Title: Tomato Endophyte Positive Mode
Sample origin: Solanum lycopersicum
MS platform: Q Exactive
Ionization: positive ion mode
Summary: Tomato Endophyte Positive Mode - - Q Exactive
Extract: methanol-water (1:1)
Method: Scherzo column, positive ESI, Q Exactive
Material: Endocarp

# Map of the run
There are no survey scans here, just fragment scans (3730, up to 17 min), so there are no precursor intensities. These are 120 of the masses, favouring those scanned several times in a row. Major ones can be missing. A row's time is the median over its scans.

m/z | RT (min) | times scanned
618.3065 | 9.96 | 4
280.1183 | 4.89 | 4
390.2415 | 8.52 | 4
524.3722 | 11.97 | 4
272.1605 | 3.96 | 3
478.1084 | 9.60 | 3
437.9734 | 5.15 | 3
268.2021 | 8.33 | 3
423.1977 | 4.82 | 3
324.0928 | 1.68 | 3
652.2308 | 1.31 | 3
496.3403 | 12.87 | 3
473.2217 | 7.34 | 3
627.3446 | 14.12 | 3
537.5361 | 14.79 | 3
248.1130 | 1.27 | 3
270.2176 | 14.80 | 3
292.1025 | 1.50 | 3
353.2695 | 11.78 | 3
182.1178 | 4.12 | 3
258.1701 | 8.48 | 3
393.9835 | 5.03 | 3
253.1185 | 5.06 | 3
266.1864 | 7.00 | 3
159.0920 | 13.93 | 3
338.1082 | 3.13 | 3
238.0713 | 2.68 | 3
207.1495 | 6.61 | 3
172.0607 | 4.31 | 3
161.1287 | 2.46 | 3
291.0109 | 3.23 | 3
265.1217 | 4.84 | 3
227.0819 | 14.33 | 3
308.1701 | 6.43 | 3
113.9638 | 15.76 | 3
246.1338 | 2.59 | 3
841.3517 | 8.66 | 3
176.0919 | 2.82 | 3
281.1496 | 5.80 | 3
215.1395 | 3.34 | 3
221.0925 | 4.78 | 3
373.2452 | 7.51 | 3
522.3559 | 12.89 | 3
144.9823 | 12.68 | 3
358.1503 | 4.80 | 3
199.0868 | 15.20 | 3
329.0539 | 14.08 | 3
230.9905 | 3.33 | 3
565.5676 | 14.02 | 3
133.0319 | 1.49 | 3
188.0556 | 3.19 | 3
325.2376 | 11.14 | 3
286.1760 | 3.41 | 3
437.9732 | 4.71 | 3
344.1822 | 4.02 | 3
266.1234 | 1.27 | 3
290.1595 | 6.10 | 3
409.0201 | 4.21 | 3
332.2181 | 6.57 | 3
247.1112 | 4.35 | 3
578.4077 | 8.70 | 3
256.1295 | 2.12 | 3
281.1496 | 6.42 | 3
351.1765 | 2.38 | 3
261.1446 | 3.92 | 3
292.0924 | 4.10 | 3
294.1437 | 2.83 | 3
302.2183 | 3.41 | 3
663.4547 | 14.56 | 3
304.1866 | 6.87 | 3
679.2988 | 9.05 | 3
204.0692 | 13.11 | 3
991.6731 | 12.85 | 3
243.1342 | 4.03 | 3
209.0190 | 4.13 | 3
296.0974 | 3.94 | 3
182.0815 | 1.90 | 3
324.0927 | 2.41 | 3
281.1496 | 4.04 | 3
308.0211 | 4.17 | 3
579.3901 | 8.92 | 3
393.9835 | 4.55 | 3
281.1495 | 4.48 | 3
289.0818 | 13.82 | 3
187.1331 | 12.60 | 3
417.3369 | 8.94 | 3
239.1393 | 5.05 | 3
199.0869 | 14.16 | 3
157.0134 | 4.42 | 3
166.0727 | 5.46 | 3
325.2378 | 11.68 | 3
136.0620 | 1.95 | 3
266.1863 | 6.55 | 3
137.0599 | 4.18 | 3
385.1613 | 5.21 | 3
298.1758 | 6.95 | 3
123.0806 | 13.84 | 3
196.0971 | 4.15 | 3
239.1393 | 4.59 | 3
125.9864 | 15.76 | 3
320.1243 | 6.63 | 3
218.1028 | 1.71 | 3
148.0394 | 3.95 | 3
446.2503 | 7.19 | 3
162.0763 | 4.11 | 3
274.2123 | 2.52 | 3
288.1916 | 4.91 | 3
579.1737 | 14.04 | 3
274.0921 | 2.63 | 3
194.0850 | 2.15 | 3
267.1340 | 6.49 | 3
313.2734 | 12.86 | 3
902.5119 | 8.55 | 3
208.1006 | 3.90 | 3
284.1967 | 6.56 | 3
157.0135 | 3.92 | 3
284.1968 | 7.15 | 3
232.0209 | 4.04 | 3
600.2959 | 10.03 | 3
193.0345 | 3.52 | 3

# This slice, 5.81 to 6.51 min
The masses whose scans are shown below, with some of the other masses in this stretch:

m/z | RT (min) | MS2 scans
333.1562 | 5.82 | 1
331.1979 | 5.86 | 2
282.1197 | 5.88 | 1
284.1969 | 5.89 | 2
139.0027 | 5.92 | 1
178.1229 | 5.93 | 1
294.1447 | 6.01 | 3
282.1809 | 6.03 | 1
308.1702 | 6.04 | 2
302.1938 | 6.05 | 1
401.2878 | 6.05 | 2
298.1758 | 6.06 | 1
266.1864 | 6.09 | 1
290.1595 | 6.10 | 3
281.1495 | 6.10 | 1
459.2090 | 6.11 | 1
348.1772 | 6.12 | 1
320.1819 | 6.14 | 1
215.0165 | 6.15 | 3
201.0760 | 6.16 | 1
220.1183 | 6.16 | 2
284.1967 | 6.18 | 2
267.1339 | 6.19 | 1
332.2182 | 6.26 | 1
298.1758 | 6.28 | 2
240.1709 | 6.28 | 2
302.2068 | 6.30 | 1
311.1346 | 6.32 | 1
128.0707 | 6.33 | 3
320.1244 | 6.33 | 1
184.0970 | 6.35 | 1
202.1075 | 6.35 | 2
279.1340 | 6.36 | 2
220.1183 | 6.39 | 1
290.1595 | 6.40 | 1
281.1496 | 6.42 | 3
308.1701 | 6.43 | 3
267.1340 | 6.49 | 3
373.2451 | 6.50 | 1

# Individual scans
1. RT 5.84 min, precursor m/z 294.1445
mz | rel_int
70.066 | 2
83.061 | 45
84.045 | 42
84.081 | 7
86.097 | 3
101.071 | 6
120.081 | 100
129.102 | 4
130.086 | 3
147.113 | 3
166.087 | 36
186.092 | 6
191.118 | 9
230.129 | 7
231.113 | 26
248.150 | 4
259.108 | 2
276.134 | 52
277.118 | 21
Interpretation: [M+H]+ of C14H19N3O4; a weak lead is Gln-Phe, NC(=O)CCC(N)C(=O)NC(Cc1ccccc1)C(=O)O or something close to it. Confidence 0.69. Likely class: Carboxylic acids and derivatives.
Peaks:
  83.061 C4H7N2+
  84.045 C4H6NO+
  84.081 C5H10N+
  101.071 C4H9N2O+
  120.081 C8H10N+
  129.102 C6H13N2O+
  166.087 C9H12NO2+
  186.092 C12H12NO+
  191.118 C11H15N2O+
  230.129 C13H16N3O+
  231.113 C13H15N2O2+
  276.134 C14H18N3O3+
  277.118 C14H17N2O4+

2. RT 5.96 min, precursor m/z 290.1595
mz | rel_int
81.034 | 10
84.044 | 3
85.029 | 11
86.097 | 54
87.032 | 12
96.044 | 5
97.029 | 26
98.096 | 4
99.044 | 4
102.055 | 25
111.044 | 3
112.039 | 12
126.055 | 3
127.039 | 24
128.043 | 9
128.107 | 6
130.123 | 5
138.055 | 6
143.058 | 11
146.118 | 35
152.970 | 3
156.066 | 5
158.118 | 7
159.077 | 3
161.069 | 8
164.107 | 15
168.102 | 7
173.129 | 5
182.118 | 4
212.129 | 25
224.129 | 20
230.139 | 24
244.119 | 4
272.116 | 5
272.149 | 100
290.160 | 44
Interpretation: Ion formula probably C13H24NO6+. Confidence 0.56.
Peaks:
  81.034 C5H5O+
  85.029 C4H5O2+
  86.097 C5H12N+
  96.044 C5H6NO+
  97.029 C5H5O2+
  98.096 C6H12N+
  102.055 C4H8NO2+
  112.039 C5H6NO2+
  127.039 C6H7O3+
  128.107 C7H14NO+
  130.123 C7H16NO+
  138.055 C7H8NO2+
  146.118 C7H16NO2+
  156.066 C7H10NO3+
  158.118 C8H16NO2+
  164.107 C10H14NO+
  168.102 C9H14NO2+
  182.118 C10H16NO2+
  212.129 C11H18NO3+
  224.129 C12H18NO3+
  230.139 C11H20NO4+
  272.149 C13H22NO5+
  290.160 C13H24NO6+ (precursor)

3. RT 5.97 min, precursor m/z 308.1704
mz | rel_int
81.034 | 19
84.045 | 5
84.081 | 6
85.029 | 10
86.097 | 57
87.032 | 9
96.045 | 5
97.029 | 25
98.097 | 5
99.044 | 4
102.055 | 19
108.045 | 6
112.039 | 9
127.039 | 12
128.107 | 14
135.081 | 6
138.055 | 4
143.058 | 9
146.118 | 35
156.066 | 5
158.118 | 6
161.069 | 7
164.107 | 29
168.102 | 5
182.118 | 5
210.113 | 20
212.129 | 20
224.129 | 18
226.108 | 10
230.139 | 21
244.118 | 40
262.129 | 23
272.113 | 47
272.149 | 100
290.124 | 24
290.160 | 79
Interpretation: Likely formula C13H25NO7 ([M+H]+, ion C13H26NO7+). Confidence 0.85.
Peaks:
  81.034 C5H5O+
  84.045 C4H6NO+
  84.081 C5H10N+
  85.029 C4H5O2+
  86.097 C5H12N+
  96.045 C5H6NO+
  97.029 C5H5O2+
  98.097 C6H12N+
  99.044 C5H7O2+
  102.055 C4H8NO2+
  108.045 C6H6NO+
  112.039 C5H6NO2+
  127.039 C6H7O3+
  128.107 C7H14NO+
  135.081 C9H11O+
  138.055 C7H8NO2+
  146.118 C7H16NO2+
  156.066 C7H10NO3+
  158.118 C8H16NO2+
  164.107 C10H14NO+
  168.102 C9H14NO2+
  182.118 C10H16NO2+
  210.113 C11H16NO3+
  212.129 C11H18NO3+
  224.129 C12H18NO3+
  226.108 C11H16NO4+
  230.139 C11H20NO4+
  244.118 C11H18NO5+
  262.129 C11H20NO6+
  272.149 C13H22NO5+
  290.160 C13H24NO6+
Chance of each structure for C13H25NO7 [M+H]+:
  COC(=O)C(CC(C)C)NCC(=O)C(O)C(O)C(O)CO (in silico), p=8%
  COC(=O)C(CC(C)C)NC(C=O)C(O)C(O)C(O)CO (in silico), p=3%
  not listed, p=89%

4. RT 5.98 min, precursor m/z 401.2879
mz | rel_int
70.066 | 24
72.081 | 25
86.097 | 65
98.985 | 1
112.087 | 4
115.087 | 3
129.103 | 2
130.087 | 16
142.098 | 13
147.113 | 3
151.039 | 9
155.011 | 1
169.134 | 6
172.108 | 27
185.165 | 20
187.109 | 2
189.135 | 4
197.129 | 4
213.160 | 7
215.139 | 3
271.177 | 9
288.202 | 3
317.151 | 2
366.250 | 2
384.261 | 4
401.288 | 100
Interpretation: Likely formula C18H36N6O4 ([M+H]+, ion C18H37N6O4+). Confidence 0.96. Likely class: Polypeptides.
Peaks:
  70.066 C4H8N+
  72.081 C4H10N+
  86.097 C5H12N+
  112.087 C5H10N3+
  115.087 C5H11N2O+
  130.087 C6H12NO2+
  142.098 C6H12N3O+
  147.113 C6H15N2O2+
  151.039 C8H7O3+
  169.134 C9H17N2O+
  172.108 C7H14N3O2+
  185.165 C10H21N2O+
  189.135 C7H17N4O2+
  197.129 C10H17N2O2+
  213.160 C11H21N2O2+
  215.139 C10H19N2O3+
  271.177 C12H23N4O3+
  288.202 C12H26N5O3+
  384.261 C18H34N5O4+
  401.288 C18H37N6O4+ (precursor)

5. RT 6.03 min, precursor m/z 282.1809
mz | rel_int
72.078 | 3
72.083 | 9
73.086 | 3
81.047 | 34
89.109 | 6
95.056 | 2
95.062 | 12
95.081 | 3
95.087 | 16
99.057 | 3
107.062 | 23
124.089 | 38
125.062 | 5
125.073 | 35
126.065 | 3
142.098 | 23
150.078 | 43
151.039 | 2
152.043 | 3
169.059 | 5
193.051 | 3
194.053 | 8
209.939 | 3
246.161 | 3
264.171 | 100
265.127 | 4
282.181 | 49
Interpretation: Losses from the precursor: H2O to 264.171. By mass alone: 142.098 C6H12N3O+. No formula scored well. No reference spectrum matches.

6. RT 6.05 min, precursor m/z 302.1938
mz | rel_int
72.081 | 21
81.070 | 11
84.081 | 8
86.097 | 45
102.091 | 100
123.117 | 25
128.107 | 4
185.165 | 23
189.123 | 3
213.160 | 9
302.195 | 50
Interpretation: Likely formula C15H27NO5 ([M+H]+, ion C15H28NO5+). Confidence 0.71.
Peaks:
  72.081 C4H10N+
  81.070 C6H9+
  84.081 C5H10N+
  86.097 C5H12N+
  102.091 C5H12NO+
  123.117 C9H15+
  302.195 C15H28NO5+ (precursor)
Chance of each structure for C15H27NO5 [M+H]+:
  CC1(C)CC(OC(=O)CCC(=O)O)CC(C)(C)N1CCO, p=9%
  CCON1C(C)(C)CC(OC(=O)CCC(=O)O)CC1(C)C, p=5%
  not listed, p=86%

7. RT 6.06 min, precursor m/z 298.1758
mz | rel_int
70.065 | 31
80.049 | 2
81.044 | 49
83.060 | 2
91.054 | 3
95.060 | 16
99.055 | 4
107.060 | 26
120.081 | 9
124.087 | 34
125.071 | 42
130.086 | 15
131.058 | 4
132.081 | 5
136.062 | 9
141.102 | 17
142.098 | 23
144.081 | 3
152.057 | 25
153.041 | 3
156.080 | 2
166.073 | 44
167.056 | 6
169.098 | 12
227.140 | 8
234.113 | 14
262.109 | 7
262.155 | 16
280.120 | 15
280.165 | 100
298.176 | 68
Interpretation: Likely formula C14H23N3O4 ([M+H]+, ion C14H24N3O4+). Confidence 0.81.
Peaks:
  70.065 C4H8N+
  81.044 C4H5N2+
  95.060 C5H7N2+
  107.060 C6H7N2+
  120.081 C8H10N+
  124.087 C6H10N3+
  125.071 C6H9N2O+
  130.086 C6H12NO2+
  132.081 C9H10N+
  141.102 C7H13N2O+
  142.098 C6H12N3O+
  169.098 C8H13N2O2+
  227.140 C11H19N2O3+
  234.113 C13H16NO3+
  262.155 C14H20N3O2+
  280.165 C14H22N3O3+
  298.176 C14H24N3O4+ (precursor)
Chance of each structure for C14H23N3O4 [M+H]+:
  O=C(O)CCCCCCC(=O)NC(CO)Cc1cnc[nH]1 (in silico), p=17%
  not listed, p=83%

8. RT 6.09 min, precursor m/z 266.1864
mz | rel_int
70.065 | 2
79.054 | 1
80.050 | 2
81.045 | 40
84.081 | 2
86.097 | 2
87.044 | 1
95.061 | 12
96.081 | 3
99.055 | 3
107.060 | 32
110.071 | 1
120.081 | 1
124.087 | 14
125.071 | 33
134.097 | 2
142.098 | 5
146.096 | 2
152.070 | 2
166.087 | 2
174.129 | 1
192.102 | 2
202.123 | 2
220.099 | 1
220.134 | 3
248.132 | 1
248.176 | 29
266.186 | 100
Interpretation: Composition C14H24N3O2+; not identified further. Another ion of the same compound would help confirm this. Confidence 0.97.
Peaks:
  70.065 C4H8N+
  80.050 C5H6N+
  81.045 C4H5N2+
  84.081 C5H10N+
  95.061 C5H7N2+
  96.081 C6H10N+
  99.055 C4H7N2O+
  107.060 C6H7N2+
  124.087 C6H10N3+
  125.071 C6H9N2O+
  134.097 C9H12N+
  142.098 C6H12N3O+
  152.070 C8H10NO2+
  166.087 C9H12NO2+
  192.102 C11H14NO2+
  202.123 C13H16NO+
  220.134 C13H18NO2+
  248.176 C14H22N3O+
  266.186 C14H24N3O2+ (precursor)

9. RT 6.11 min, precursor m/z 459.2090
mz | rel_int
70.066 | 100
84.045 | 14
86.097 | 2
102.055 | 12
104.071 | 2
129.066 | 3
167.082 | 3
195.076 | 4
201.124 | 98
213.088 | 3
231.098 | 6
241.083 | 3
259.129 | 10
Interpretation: Ion formula probably C19H31N4O9+. Confidence 0.74.
Peaks:
  70.066 C4H8N+
  84.045 C4H6NO+
  102.055 C4H8NO2+
  201.124 C9H17N2O3+
  231.098 C9H15N2O5+
  259.129 C11H19N2O5+
Chance of each structure for C19H30N4O9 [M+H]+:
  CC(C)C(NC(=O)C(N)CCC(=O)O)C(=O)N1CCCC1C(=O)NC(CC(=O)O)C(=O)O (in silico), p=7%
  CCC(C)C(NC(=O)C(N)CC(=O)O)C(=O)N1CCCC1C(=O)NC(CC(=O)O)C(=O)O (in silico), p=3%
  CC(C)CC(N)C(=O)NC(CC(=O)O)C(=O)N1CCCC1C(=O)NC(CC(=O)O)C(=O)O (in silico), p=3%
  not listed, p=87%

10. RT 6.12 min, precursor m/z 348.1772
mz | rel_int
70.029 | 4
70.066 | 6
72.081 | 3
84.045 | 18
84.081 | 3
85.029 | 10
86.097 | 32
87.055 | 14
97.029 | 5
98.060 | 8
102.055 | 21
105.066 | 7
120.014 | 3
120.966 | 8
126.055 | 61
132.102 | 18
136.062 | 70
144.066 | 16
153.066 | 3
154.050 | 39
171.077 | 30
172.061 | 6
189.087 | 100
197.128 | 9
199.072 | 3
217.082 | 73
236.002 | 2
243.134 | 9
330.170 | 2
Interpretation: [M+H]+ of C14H25N3O7; a weak lead is Ser-Glu-Ile, CCC(C)C(NC(=O)C(CCC(=O)O)NC(=O)C(N)CO)C(=O)O or something close to it. Confidence 0.51.
Peaks:
  70.066 C4H8N+
  84.045 C4H6NO+
  85.029 C4H5O2+
  86.097 C5H12N+
  87.055 C3H7N2O+
  97.029 C5H5O2+
  98.060 C5H8NO+
  102.055 C4H8NO2+
  105.066 C3H9N2O2+
  126.055 C6H8NO2+
  132.102 C6H14NO2+
  144.066 C6H10NO3+
  154.050 C7H8NO3+
  171.077 C7H11N2O3+
  172.061 C7H10NO4+
  189.087 C7H13N2O4+
  197.128 C10H17N2O2+
  217.082 C8H13N2O5+
  243.134 C11H19N2O4+
Chance of each structure for C14H25N3O7 [M+H]+:
  Ser-Glu-Ile, CCC(C)C(NC(=O)C(CCC(=O)O)NC(=O)C(N)CO)C(=O)O, p=6%
  Ser-Glu-Leu, CC(C)CC(NC(=O)C(CCC(=O)O)NC(=O)C(N)CO)C(=O)O, p=6%
  not listed, p=88%

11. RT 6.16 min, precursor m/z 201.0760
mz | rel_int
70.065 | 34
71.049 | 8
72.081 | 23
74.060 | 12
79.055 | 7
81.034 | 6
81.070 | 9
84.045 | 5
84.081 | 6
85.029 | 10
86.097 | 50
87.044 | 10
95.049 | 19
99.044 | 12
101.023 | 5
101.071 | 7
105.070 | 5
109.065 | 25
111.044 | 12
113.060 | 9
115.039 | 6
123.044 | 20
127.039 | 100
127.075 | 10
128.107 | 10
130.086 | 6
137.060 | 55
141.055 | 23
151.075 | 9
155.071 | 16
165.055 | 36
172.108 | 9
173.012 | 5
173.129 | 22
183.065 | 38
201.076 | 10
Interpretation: Losses from the precursor: H2O to 183.065, 2 H2O to 165.055, C2H4O2 to 141.055, CH2O2 + H2O to 137.060. By mass alone: 155.071 C8H11O3+, 141.055 C7H9O3+, 127.075 C7H11O2+, 127.039 C6H7O3+, 123.044 C7H7O2+, 115.039 C5H7O3+, 111.044 C6H7O2+, 109.065 C7H9O+, 99.044 C5H7O2+, 95.049 C6H7O+, 87.044 C4H7O2+, 85.029 C4H5O2+, 84.045 C4H6NO+, 81.070 C6H9+, 81.034 C5H5O+, 79.055 C6H7+, 71.049 C4H7O+, 70.065 C4H8N+. Possible markers: 70.065 (proline immonium). No formula scored well. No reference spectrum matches.

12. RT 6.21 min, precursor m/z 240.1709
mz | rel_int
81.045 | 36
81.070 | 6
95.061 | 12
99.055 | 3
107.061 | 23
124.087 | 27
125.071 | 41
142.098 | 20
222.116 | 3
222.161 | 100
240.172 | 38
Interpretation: Likely CCCCCC(=O)NC(CO)Cc1cnc[nH]1 (C12H21N3O2, [M+H]+). Confidence 0.73. Likely class: Fatty Acyls.
Peaks:
  81.045 C4H5N2+ (*Cc1cnc[nH]1)
  81.070 C6H9+
  95.061 C5H7N2+
  107.061 C6H7N2+
  124.087 C6H10N3+
  125.071 C6H9N2O+ (*C(CO)Cc1cnc[nH]1)
  142.098 C6H12N3O+ (*NC(CO)Cc1cnc[nH]1)
  222.161 C12H20N3O+
  240.172 C12H22N3O2+ (precursor)
Chance of each structure for C12H21N3O2 [M+H]+:
  CCCCCC(=O)NC(CO)Cc1cnc[nH]1, p=73%
  not listed, p=27%

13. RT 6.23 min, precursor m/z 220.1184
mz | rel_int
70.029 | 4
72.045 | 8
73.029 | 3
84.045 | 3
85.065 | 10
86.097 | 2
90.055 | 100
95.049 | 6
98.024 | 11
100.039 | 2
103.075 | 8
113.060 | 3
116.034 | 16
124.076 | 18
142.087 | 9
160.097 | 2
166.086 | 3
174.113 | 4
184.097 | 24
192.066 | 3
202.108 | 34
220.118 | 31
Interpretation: C9H17NO5, seen as [M+H]+. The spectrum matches pantothenic acid, CC(C)(CO)C(O)C(=O)NCCC(=O)O (MSI level 2). Belongs to Organic oxygen compounds > Organooxygen compounds.
Peaks:
  70.029 C3H4NO+
  72.045 C3H6NO+
  73.029 C3H5O2+
  85.065 C5H9O+
  86.097 C5H12N+
  90.055 C3H8NO2+
  95.049 C6H7O+
  98.024 C4H4NO2+
  100.039 C4H6NO2+
  103.075 C5H11O2+ (*C(O)C(C)(C)CO)
  113.060 C6H9O2+
  116.034 C4H6NO3+ (*C(=O)NCCC(=O)O)
  124.076 C7H10NO+
  142.087 C7H12NO2+
  160.097 C7H14NO3+ (*CNC(=O)C(O)C(C)(C)CO)
  166.086 C9H12NO2+
  174.113 C8H16NO3+
  184.097 C9H14NO3+
  202.108 C9H16NO4+
  220.118 C9H18NO5+ (precursor)

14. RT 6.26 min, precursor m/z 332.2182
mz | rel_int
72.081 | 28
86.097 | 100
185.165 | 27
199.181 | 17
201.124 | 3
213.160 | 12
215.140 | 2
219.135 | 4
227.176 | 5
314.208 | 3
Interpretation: Likely formula C15H29N3O5 ([M+H]+, ion C15H30N3O5+). Confidence 0.99. Likely class: Polypeptides.
Peaks:
  72.081 C4H10N+
  86.097 C5H12N+
  185.165 C10H21N2O+
  199.181 C11H23N2O+
  213.160 C11H21N2O2+
  227.176 C12H23N2O2+
Chance of each structure for C15H29N3O5 [M+H]+:
  Ile-Ile-Ser, CCC(C)C(N)C(=O)NC(C(=O)NC(CO)C(=O)O)C(C)CC, p=9%
  Ile-Leu-Ser, CCC(C)C(N)C(=O)NC(CC(C)C)C(=O)NC(CO)C(=O)O, p=8%
  Leu-Ile-Ser, CCC(C)C(NC(=O)C(N)CC(C)C)C(=O)NC(CO)C(=O)O, p=7%
  Leu-Leu-Ser, CC(C)CC(N)C(=O)NC(CC(C)C)C(=O)NC(CO)C(=O)O, p=5%
  not listed, p=71%

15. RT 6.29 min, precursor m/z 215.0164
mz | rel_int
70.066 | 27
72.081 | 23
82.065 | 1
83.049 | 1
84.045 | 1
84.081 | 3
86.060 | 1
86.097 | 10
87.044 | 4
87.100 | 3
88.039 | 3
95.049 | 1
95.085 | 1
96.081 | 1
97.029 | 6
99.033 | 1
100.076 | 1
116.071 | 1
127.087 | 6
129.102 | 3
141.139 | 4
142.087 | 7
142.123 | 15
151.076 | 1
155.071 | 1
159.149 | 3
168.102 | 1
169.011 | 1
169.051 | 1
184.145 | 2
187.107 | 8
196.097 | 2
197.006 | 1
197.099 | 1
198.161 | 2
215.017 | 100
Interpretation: By mass alone: 87.044 C4H7O2+. No formula scored well. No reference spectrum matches.

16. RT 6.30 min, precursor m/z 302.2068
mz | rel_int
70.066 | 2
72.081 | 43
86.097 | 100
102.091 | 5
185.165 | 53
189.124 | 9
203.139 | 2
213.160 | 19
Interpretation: [M+H]+ of C14H27N3O4; a weak lead is Ile-Val-Ala, CCC(C)C(N)C(=O)NC(C(=O)NC(C)C(=O)O)C(C)C or something close to it. Confidence 0.51. Likely class: Polypeptides.
Peaks:
  72.081 C4H10N+
  86.097 C5H12N+
  102.091 C5H12NO+
  185.165 C10H21N2O+
  189.124 C8H17N2O3+
  213.160 C11H21N2O2+
Chance of each structure for C14H27N3O4 [M+H]+:
  Ile-Val-Ala, CCC(C)C(N)C(=O)NC(C(=O)NC(C)C(=O)O)C(C)C, p=12%
  Val-Ile-Ala, CCC(C)C(NC(=O)C(N)C(C)C)C(=O)NC(C)C(=O)O, p=4%
  Leu-Val-Ala, CC(C)CC(N)C(=O)NC(C(=O)NC(C)C(=O)O)C(C)C, p=3%
  not listed, p=81%

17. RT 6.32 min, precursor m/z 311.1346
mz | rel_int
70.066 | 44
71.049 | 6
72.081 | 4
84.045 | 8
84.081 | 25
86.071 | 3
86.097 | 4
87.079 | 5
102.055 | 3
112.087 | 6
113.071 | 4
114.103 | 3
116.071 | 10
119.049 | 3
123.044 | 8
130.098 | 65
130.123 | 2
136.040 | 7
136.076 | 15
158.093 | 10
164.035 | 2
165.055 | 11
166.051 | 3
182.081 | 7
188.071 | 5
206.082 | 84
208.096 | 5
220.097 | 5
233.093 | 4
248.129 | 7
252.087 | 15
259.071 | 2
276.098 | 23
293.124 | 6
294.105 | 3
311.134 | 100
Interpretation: Likely formula C13H18N4O5 ([M+H]+, ion C13H19N4O5+). Confidence 0.74. Likely class: Carboxylic acids and derivatives.
Peaks:
  70.066 C4H8N+
  71.049 C4H7O+
  72.081 C4H10N+
  84.045 C4H6NO+
  84.081 C5H10N+
  86.097 C5H12N+
  112.087 C5H10N3+
  113.071 C5H9N2O+
  116.071 C5H10NO2+
  123.044 C7H7O2+
  130.098 C5H12N3O+
  136.040 C7H6NO2+
  136.076 C8H10NO+
  158.093 C6H12N3O2+
  165.055 C9H9O3+
  182.081 C9H12NO3+
  188.071 C11H10NO2+
  206.082 C11H12NO3+
  220.097 C12H14NO3+
  233.093 C12H13N2O3+
  252.087 C12H14NO5+
  276.098 C13H14N3O4+
  293.124 C13H17N4O4+
  311.134 C13H19N4O5+ (precursor)

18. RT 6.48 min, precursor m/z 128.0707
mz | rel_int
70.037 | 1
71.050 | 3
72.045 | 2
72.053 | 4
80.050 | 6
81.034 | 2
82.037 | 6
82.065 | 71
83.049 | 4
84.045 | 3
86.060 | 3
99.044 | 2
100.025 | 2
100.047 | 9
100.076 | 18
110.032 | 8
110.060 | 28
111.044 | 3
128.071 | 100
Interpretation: Composition C6H10NO2+; not identified further. Confidence 1.00.
Peaks:
  80.050 C5H6N+
  82.065 C5H8N+
  83.049 C5H7O+
  86.060 C4H8NO+
  100.076 C5H10NO+
  110.060 C6H8NO+
  111.044 C6H7O2+
  128.071 C6H10NO2+ (precursor)

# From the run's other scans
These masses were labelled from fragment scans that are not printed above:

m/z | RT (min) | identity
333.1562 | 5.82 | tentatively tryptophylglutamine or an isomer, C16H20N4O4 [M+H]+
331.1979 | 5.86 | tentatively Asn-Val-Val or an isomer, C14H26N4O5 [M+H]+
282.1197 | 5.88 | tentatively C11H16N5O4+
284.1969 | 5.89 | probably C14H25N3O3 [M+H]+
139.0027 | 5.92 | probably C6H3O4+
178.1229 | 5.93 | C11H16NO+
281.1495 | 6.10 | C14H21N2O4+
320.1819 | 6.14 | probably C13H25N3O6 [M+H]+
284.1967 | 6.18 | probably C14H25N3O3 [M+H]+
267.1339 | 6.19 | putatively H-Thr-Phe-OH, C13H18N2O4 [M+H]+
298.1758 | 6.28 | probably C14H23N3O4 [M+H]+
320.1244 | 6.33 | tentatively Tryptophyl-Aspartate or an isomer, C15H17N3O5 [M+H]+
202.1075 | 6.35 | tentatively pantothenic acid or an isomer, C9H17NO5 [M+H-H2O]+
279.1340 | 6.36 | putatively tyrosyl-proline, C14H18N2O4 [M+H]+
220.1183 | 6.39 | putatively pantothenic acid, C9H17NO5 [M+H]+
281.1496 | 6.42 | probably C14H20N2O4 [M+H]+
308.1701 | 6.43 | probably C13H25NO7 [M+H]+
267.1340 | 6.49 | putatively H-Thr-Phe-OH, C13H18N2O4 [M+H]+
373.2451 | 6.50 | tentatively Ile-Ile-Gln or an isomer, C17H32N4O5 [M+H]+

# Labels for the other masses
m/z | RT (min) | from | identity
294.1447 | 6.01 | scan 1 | tentatively Gln-Phe or an isomer, C14H19N3O4 [M+H]+
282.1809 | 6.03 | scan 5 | not assigned
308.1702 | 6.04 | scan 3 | probably C13H25NO7 [M+H]+
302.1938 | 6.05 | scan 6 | probably C15H27NO5 [M+H]+
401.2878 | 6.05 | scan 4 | probably C18H36N6O4 [M+H]+
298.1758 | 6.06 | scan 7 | probably C14H23N3O4 [M+H]+
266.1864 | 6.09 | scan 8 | probably C14H24N3O2+
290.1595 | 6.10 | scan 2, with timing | probably [M+H-H2O]+ of the molecule that gives 308.1702 (C13H25NO7)
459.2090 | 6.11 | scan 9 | tentatively C19H31N4O9+
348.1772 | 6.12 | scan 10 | tentatively Ser-Glu-Ile or an isomer, C14H25N3O7 [M+H]+
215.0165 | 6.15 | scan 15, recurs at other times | not assigned (perhaps background, or a peak's tail)
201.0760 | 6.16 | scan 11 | not assigned
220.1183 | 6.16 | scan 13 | putatively pantothenic acid, C9H17NO5 [M+H]+
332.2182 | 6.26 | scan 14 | probably C15H29N3O5 [M+H]+
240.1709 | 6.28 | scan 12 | likely CCCCCC(=O)NC(CO)Cc1cnc[nH]1, C12H21N3O2 [M+H]+
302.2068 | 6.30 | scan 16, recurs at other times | tentatively Ile-Val-Ala or an isomer, C14H27N3O4 [M+H]+ (perhaps background, or a peak's tail)
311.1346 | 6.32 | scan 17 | probably C13H18N4O5 [M+H]+
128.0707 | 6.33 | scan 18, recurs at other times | C6H10NO2+ (perhaps background, or a peak's tail)
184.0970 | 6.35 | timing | probably [M+H-2H2O]+ of the molecule that gives 220.1183 (putatively pantothenic acid)
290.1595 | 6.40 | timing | probably [M+H-H2O]+ of the molecule that gives 308.1701 (C13H25NO7)

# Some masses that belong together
- At 6.04 min, 2 masses probably come from one molecule, C13H25NO7: 308.1702 [M+H]+ and 290.1595 [M+H-H2O]+.
- At 6.39 min, 2 masses probably come from one molecule, putatively pantothenic acid (C9H17NO5): 220.1183 [M+H]+ and 184.0970 [M+H-2H2O]+.
- At 6.43 min, 2 masses probably come from one molecule, C13H25NO7: 308.1701 [M+H]+ and 290.1595 [M+H-H2O]+.